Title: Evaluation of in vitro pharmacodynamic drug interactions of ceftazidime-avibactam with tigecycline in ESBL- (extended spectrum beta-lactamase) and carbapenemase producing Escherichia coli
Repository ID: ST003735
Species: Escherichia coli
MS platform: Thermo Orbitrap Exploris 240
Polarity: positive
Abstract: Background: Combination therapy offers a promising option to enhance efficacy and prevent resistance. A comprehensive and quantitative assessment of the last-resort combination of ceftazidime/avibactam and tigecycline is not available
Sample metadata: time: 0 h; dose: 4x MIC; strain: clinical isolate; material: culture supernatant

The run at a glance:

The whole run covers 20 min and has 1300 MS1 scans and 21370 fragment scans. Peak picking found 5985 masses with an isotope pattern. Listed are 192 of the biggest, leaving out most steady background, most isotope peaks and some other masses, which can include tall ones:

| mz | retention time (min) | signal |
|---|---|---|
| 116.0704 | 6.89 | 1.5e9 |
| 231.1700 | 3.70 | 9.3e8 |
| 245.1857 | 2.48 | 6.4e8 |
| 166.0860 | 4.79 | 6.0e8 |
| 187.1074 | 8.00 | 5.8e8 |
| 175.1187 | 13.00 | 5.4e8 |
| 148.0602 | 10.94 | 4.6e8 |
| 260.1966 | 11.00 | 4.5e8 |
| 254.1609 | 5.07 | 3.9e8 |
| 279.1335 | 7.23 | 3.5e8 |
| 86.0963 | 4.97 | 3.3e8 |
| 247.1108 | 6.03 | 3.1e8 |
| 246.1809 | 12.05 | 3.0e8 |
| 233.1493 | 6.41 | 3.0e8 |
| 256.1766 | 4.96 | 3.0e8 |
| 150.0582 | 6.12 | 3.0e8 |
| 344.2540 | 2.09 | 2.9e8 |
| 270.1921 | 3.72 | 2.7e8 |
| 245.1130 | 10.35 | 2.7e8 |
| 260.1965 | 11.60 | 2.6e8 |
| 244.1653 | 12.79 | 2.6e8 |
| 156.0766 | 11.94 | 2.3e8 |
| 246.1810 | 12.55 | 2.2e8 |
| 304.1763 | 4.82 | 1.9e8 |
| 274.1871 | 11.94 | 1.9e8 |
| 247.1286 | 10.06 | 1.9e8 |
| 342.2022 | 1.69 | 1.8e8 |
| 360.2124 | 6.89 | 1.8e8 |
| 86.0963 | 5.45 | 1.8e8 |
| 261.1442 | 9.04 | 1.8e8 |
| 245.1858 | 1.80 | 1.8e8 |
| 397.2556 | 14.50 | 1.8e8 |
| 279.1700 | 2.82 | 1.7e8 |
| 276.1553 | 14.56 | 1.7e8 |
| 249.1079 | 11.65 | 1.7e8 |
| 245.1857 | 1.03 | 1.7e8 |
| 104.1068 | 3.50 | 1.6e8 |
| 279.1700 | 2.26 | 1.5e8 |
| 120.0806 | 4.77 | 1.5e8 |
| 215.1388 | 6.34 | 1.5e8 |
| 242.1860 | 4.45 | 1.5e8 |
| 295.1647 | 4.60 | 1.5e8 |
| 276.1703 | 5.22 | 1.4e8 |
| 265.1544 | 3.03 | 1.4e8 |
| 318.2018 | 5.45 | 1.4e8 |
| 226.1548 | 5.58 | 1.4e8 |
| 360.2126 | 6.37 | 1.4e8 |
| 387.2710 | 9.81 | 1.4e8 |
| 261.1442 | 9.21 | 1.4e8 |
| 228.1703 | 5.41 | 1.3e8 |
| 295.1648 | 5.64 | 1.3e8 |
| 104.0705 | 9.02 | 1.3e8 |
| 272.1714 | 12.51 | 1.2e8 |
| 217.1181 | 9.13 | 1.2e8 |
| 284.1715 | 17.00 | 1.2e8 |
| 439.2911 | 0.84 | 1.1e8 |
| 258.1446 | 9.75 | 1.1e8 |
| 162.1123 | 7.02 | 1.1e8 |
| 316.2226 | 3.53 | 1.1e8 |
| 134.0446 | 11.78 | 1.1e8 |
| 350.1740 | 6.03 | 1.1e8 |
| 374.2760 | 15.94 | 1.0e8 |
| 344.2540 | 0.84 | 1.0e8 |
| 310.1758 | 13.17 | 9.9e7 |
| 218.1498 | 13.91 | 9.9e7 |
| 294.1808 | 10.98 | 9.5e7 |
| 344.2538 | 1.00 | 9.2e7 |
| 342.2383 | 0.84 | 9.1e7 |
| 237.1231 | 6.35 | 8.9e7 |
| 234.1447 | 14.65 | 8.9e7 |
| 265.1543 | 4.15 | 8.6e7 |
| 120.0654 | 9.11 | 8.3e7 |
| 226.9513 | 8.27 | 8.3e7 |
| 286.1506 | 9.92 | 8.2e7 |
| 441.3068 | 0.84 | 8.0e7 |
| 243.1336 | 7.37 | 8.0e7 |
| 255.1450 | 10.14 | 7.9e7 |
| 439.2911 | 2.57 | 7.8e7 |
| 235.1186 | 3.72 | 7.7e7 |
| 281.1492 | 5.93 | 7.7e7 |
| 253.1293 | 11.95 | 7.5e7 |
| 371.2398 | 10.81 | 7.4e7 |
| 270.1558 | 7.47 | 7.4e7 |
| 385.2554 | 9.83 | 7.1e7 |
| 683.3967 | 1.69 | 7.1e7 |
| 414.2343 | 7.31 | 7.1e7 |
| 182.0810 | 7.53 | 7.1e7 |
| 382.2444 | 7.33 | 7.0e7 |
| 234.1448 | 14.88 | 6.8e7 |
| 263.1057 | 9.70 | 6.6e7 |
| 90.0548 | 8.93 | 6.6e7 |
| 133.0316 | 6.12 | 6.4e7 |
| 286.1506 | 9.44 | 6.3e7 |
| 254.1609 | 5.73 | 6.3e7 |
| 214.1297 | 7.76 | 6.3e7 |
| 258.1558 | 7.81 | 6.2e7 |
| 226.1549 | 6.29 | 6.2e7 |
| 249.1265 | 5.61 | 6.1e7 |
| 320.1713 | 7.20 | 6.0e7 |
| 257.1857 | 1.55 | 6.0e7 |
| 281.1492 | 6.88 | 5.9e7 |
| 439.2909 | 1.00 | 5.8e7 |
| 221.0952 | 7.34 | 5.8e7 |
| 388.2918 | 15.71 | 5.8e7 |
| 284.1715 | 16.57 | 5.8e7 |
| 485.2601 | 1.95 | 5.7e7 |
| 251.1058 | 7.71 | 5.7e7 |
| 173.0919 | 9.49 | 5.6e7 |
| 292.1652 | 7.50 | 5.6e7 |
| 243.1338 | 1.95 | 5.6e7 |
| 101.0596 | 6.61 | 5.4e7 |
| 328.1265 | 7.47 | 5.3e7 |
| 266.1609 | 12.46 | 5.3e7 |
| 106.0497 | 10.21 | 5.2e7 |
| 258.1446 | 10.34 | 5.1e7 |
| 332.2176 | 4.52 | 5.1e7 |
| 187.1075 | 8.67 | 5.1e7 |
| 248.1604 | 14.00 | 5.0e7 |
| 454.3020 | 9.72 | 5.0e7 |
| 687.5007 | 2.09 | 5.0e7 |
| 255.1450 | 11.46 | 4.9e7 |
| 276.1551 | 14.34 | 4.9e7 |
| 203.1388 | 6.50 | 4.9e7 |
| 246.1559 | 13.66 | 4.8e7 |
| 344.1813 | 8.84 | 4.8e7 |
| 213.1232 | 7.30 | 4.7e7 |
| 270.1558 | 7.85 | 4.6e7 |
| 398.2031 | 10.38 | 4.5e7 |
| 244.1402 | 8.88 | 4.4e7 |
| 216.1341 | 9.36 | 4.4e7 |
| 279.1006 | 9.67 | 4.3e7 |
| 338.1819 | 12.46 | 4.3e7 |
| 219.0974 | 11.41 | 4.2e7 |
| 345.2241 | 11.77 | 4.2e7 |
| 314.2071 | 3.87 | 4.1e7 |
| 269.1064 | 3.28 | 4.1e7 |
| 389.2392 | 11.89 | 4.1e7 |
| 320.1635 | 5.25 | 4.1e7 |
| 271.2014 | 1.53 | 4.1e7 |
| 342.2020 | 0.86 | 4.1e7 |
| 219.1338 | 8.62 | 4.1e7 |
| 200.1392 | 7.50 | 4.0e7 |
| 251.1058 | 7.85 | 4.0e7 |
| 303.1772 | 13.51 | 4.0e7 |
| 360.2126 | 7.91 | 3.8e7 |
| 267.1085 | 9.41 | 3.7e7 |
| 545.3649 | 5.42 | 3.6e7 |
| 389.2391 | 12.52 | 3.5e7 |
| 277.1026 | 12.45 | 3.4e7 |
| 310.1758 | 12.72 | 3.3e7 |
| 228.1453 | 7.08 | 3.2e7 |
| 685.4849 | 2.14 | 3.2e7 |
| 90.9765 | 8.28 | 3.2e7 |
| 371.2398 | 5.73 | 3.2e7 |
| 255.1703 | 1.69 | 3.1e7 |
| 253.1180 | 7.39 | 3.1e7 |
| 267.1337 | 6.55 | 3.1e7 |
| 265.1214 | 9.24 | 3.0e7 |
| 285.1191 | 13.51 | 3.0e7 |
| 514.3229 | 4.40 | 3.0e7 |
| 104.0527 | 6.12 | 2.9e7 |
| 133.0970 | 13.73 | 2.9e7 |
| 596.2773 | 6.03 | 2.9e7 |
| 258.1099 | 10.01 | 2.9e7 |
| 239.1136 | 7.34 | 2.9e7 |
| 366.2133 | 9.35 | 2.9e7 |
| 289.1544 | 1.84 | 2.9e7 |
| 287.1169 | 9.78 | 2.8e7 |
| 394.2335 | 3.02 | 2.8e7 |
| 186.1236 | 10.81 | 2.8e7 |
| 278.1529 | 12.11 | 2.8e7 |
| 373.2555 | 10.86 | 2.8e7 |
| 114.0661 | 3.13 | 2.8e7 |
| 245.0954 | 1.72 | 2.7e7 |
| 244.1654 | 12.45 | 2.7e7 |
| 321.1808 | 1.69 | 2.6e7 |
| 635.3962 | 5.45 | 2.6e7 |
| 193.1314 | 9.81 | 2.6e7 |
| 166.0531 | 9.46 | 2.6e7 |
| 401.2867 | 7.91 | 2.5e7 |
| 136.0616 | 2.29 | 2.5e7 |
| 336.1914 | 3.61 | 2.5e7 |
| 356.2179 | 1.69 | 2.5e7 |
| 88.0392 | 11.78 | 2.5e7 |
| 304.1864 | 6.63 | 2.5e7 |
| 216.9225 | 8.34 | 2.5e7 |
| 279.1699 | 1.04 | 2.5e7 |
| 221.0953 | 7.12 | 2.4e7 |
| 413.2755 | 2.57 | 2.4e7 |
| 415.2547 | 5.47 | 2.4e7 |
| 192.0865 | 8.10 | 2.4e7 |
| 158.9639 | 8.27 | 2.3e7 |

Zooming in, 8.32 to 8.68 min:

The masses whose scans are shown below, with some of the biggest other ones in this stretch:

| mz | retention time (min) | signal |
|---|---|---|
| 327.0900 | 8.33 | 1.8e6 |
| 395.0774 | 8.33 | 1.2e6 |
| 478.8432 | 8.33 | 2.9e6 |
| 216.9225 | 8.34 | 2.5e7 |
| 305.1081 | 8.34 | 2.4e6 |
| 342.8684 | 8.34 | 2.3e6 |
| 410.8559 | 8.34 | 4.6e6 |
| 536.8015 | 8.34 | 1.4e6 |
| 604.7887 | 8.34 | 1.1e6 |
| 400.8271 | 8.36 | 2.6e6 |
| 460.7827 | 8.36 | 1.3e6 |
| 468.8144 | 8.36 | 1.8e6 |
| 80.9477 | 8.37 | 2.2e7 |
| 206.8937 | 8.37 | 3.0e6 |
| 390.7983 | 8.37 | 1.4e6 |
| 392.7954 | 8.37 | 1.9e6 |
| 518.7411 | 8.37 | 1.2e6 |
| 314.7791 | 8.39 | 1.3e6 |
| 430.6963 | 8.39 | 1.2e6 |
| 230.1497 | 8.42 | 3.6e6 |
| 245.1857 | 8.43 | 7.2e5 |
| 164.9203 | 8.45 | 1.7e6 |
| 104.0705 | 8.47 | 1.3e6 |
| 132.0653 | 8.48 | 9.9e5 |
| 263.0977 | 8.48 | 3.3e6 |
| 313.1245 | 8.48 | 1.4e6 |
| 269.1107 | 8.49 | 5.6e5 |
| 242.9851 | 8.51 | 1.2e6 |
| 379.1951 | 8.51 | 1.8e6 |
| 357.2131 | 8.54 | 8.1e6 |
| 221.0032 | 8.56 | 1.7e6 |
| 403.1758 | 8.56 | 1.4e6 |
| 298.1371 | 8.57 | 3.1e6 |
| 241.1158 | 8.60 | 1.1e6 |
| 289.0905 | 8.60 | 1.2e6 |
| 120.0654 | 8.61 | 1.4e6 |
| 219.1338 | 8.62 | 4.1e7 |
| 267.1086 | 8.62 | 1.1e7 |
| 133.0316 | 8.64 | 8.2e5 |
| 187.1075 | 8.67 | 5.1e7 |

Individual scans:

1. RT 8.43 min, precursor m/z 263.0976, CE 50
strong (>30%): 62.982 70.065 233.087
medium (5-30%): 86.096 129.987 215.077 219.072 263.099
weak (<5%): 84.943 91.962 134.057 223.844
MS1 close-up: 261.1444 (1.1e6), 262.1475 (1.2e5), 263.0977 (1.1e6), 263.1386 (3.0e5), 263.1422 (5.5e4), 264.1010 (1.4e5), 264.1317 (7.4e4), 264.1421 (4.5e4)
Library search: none. No confident formula. Precursor loses CH2O to 233.087. Low-mass fragments fit 70.065 C4H8N+. Often a marker: 70.065 (proline immonium); isomers are possible.

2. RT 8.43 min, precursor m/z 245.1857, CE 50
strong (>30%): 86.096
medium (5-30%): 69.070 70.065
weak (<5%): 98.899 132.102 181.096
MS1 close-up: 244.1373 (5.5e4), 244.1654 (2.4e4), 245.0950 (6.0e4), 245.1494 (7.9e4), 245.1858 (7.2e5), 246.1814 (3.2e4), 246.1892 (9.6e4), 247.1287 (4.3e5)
[M+H]+ of C12H24N2O3; a weak lead is H-Leu-Ile-OH, CCC(C)C(NC(=O)C(N)CC(C)C)C(=O)O or something close to it. Likely class: Carboxylic acids and derivatives.
Peak assignments: m/z 69.070 C5H9+; m/z 70.065 C4H8N+; m/z 86.096 C5H12N+

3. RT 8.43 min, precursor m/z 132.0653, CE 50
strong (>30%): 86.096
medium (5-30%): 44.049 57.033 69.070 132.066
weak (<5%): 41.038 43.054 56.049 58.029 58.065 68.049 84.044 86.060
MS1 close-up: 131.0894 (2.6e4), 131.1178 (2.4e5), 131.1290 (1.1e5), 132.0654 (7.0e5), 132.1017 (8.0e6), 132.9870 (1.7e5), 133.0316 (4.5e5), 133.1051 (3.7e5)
Composition C5H10NO3+; not identified further. Much of the strong signal is not assigned to this ion. The spectrum may be mixed.

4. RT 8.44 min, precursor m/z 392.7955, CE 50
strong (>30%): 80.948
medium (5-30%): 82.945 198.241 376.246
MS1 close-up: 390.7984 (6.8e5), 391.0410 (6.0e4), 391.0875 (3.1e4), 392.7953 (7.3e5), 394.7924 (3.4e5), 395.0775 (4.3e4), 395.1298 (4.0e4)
Likely inorganic or metal-containing ion.

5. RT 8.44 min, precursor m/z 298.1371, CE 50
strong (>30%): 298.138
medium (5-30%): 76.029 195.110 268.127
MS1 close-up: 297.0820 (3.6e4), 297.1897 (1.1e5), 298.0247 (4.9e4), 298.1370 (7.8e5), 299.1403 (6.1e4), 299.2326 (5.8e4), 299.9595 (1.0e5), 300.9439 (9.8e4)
C11H21N3NaO5+; most likely C11H21N3O5 as [M+Na]+. No structure assigned. A better scan would help confirm this.
Possible structures for C11H21N3O5 [M+Na]+ (probability): Ser-Ile-Gly, CCC(C)C(NC(=O)C(N)CO)C(=O)NCC(=O)O, p=0.07; Ser-Leu-Gly, CC(C)CC(NC(=O)C(N)CO)C(=O)NCC(=O)O, p=0.04; none of these, p=0.89
Peak assignments: m/z 195.110 C8H16N2NaO2+; m/z 268.127 C10H19N3NaO4+; m/z 298.138 C11H21N3NaO5+ (precursor)

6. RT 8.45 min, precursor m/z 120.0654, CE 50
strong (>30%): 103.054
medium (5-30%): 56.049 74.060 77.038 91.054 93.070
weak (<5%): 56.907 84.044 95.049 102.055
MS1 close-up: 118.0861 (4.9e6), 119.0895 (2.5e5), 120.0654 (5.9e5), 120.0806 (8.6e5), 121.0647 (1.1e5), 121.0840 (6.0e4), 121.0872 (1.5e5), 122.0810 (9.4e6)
Composition C4H10NO3+; not identified further. The spectrum may be mixed.

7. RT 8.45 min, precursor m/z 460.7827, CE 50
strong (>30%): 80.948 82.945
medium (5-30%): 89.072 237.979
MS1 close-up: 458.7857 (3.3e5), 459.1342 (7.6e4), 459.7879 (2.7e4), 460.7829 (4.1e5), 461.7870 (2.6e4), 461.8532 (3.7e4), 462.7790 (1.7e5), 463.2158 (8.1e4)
Likely inorganic or metal-containing ion.

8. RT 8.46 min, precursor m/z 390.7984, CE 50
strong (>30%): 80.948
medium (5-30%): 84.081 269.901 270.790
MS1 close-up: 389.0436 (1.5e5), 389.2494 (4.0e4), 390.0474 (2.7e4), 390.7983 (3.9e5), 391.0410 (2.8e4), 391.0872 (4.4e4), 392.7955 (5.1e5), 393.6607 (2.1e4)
Likely inorganic or metal-containing ion.

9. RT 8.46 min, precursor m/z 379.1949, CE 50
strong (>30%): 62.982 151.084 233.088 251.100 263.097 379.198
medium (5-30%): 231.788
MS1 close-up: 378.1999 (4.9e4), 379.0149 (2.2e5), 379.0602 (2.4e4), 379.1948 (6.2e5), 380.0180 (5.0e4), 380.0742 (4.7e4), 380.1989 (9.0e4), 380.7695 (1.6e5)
C16H28N4NaO5+; most likely C16H28N4O5 as [M+Na]+. No structure assigned. A better scan would help confirm this.
Possible structures for C16H28N4O5 [M+Na]+ (probability): PyroGlu-Val-Lys, CC(C)C(NC(=O)C1CCC(=O)N1)C(=O)NC(CCCCN)C(=O)O, p=0.19; CC(C)C1NC(=O)C(CCC(=O)NC(CCCCN)C(=O)O)NC1=O (in silico), p=0.03; none of these, p=0.78
Peak assignments: m/z 151.084 C6H12N2NaO+; m/z 233.088 C7H13N4O5+; m/z 251.100 C10H16N2NaO4+; m/z 379.198 C16H28N4NaO5+ (precursor)

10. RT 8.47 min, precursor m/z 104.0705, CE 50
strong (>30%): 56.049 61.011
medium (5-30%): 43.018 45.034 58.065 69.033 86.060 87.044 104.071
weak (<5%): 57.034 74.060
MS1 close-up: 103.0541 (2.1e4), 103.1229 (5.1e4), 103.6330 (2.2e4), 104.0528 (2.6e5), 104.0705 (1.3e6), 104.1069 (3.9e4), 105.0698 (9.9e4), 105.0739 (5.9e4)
C4H10NO2+; most likely C4H9NO2 as [M+H]+. No structure assigned.
Possible structures for C4H9NO2 [M+H]+ (probability): (3-aminooxetan-3-yl)methanol, NC1(CO)COC1, p=0.11; none of these, p=0.89
Peak assignments: m/z 43.018 C2H3O+; m/z 45.034 C2H5O+; m/z 56.049 C3H6N+; m/z 57.034 C3H5O+; m/z 58.065 C3H8N+; m/z 69.033 C4H5O+; m/z 74.060 C3H8NO+; m/z 86.060 C4H8NO+; m/z 87.044 C4H7O2+; m/z 104.071 C4H10NO2+ (precursor)

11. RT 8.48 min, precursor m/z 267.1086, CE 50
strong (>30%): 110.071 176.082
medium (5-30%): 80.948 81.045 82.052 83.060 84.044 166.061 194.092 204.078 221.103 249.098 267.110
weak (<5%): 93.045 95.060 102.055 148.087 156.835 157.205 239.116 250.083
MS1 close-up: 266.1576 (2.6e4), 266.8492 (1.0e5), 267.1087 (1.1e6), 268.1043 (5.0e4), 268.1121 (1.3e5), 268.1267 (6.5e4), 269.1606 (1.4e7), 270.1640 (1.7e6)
[M+H]+ of C11H14N4O4; a weak lead is O=C1CCC(C(=O)NC(Cc2cnc[nH]2)C(=O)O)N1 or something close to it. Likely class: Carboxylic acids and derivatives.
Possible structures for C11H14N4O4 [M+H]+ (probability): O=C1CCC(C(=O)NC(Cc2cnc[nH]2)C(=O)O)N1, p=0.36; none of these, p=0.64
Peak assignments: m/z 81.045 C4H5N2+; m/z 83.060 C4H7N2+; m/z 84.044 C4H6NO+; m/z 93.045 C5H5N2+; m/z 95.060 C5H7N2+; m/z 110.071 C5H8N3+; m/z 148.087 C8H10N3+; m/z 166.061 C7H8N3O2+; m/z 176.082 C9H10N3O+; m/z 194.092 C9H12N3O2+; m/z 221.103 C10H13N4O2+; m/z 249.098 C11H13N4O3+; m/z 267.110 C11H15N4O4+ (precursor)

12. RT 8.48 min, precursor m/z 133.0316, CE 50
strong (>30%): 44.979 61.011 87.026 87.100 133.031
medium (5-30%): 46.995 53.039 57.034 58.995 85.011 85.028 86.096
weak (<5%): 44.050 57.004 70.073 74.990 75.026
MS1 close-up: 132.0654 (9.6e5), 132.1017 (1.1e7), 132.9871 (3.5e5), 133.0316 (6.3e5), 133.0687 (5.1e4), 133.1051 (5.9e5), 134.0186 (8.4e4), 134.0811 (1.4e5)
C5H9O2S+; most likely C5H8O2S as [M+H]+. No structure assigned. The spectrum may be mixed.
Possible structures for C5H8O2S [M+H]+ (probability): 3-methylsulfanyloxolan-2-one, CSC1CCOC1=O, p=0.19; none of these, p=0.81
Peak assignments: m/z 44.979 CHS+; m/z 46.995 CH3S+; m/z 53.039 C4H5+; m/z 57.034 C3H5O+; m/z 58.995 C2H3S+; m/z 61.011 C2H5S+; m/z 74.990 C2H3OS+; m/z 75.026 C3H7S+; m/z 85.011 C4H5S+; m/z 85.028 C4H5O2+; m/z 87.026 C4H7S+; m/z 133.031 C5H9O2S+ (precursor)

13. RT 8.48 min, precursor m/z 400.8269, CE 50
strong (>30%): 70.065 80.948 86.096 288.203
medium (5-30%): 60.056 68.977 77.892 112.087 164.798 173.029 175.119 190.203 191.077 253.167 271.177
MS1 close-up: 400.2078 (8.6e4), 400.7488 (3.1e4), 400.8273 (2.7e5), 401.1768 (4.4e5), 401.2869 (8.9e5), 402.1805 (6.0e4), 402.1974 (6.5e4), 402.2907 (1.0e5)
Likely inorganic or metal-containing ion. A better scan would help confirm this. The spectrum may be mixed.

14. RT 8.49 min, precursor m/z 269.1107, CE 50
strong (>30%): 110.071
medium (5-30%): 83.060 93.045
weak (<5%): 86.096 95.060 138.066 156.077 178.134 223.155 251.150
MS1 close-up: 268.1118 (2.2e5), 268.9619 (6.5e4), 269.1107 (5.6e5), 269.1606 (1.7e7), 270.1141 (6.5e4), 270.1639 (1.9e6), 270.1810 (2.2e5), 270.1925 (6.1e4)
Composition C10H18N2NaO5+; not identified further. Another ion of the same compound would help confirm this. The spectrum may be mixed.

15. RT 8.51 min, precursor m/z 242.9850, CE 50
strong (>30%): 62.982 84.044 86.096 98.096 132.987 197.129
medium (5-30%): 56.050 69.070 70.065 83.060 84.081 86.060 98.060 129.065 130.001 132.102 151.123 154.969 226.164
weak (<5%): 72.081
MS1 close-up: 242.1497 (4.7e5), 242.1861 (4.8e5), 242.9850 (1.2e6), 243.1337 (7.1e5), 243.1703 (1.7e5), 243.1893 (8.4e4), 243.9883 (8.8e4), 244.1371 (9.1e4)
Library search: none. No confident formula.

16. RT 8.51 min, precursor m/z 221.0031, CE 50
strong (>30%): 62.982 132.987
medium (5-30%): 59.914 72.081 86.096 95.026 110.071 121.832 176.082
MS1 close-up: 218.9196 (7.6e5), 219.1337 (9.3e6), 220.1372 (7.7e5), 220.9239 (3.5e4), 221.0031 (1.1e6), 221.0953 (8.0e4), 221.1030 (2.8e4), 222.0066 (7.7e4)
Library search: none. No confident formula.

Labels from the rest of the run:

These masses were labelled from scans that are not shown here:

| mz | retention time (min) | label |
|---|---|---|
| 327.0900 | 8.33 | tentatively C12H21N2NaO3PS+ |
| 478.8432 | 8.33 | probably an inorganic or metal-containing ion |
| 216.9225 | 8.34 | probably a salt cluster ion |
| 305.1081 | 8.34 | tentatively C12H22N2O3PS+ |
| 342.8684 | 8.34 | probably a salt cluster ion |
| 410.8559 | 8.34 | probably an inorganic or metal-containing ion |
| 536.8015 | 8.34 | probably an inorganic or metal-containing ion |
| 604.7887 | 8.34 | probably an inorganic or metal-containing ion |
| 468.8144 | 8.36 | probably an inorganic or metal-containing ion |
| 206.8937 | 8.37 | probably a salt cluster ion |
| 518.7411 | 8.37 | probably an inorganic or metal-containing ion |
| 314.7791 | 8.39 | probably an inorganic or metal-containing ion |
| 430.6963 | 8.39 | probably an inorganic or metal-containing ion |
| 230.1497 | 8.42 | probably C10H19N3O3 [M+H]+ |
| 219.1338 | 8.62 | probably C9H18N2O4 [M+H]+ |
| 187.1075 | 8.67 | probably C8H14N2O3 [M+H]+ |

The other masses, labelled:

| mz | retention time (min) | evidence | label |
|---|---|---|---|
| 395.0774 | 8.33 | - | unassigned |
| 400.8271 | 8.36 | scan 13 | probably an inorganic or metal-containing ion |
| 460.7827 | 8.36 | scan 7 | probably an inorganic or metal-containing ion |
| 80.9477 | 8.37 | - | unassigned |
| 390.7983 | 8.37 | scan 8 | probably an inorganic or metal-containing ion |
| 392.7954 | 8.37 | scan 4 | probably an inorganic or metal-containing ion |
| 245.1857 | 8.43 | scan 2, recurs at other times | tentatively H-Leu-Ile-OH or an isomer, C12H24N2O3 [M+H]+ (perhaps background, or a peak's tail) |
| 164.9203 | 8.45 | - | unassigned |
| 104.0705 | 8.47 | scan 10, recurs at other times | probably C4H9NO2 [M+H]+ (perhaps background, or a peak's tail) |
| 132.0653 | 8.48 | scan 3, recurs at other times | probably C5H10NO3+ (the spectrum may be mixed) (perhaps background, or a peak's tail) |
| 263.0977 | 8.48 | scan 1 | unassigned |
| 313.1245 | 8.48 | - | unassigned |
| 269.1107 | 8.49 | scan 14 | probably C10H18N2NaO5+ (the spectrum may be mixed) |
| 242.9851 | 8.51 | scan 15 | unassigned |
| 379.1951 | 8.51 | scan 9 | probably C16H28N4O5 [M+Na]+ |
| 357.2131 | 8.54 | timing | probably [M+H]+ of the molecule that gives 379.1951 (C16H28N4O5) |
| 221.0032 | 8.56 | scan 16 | unassigned |
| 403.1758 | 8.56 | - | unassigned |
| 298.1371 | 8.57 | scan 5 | probably C11H21N3O5 [M+Na]+ |
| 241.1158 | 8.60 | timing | probably [M+Na]+ of the molecule that gives 219.1338 (C9H18N2O4) |
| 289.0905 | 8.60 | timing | probably [M+Na]+ of the molecule that gives 267.1086 (tentatively O=C1CCC(C(=O)NC(Cc2cnc[nH]2)C(=O)O)N1 or an isomer) |
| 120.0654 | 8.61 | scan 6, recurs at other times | probably C4H10NO3+ (the spectrum may be mixed) (perhaps background, or a peak's tail) |
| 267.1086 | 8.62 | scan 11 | tentatively O=C1CCC(C(=O)NC(Cc2cnc[nH]2)C(=O)O)N1 or an isomer, C11H14N4O4 [M+H]+ |
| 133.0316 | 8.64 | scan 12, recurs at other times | probably C5H8O2S [M+H]+ (the spectrum may be mixed) (perhaps background, or a peak's tail) |

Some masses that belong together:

- At 8.51 min, 2 masses probably come from one molecule, C16H28N4O5: 379.1951 [M+Na]+ and 357.2131 [M+H]+.
- At 8.62 min, 2 masses probably come from one molecule, tentatively O=C1CCC(C(=O)NC(Cc2cnc[nH]2)C(=O)O)N1 or an isomer (C11H14N4O4): 267.1086 [M+H]+ and 289.0905 [M+Na]+.
- At 8.62 min, 2 masses probably come from one molecule, C9H18N2O4: 219.1338 [M+H]+ and 241.1158 [M+Na]+.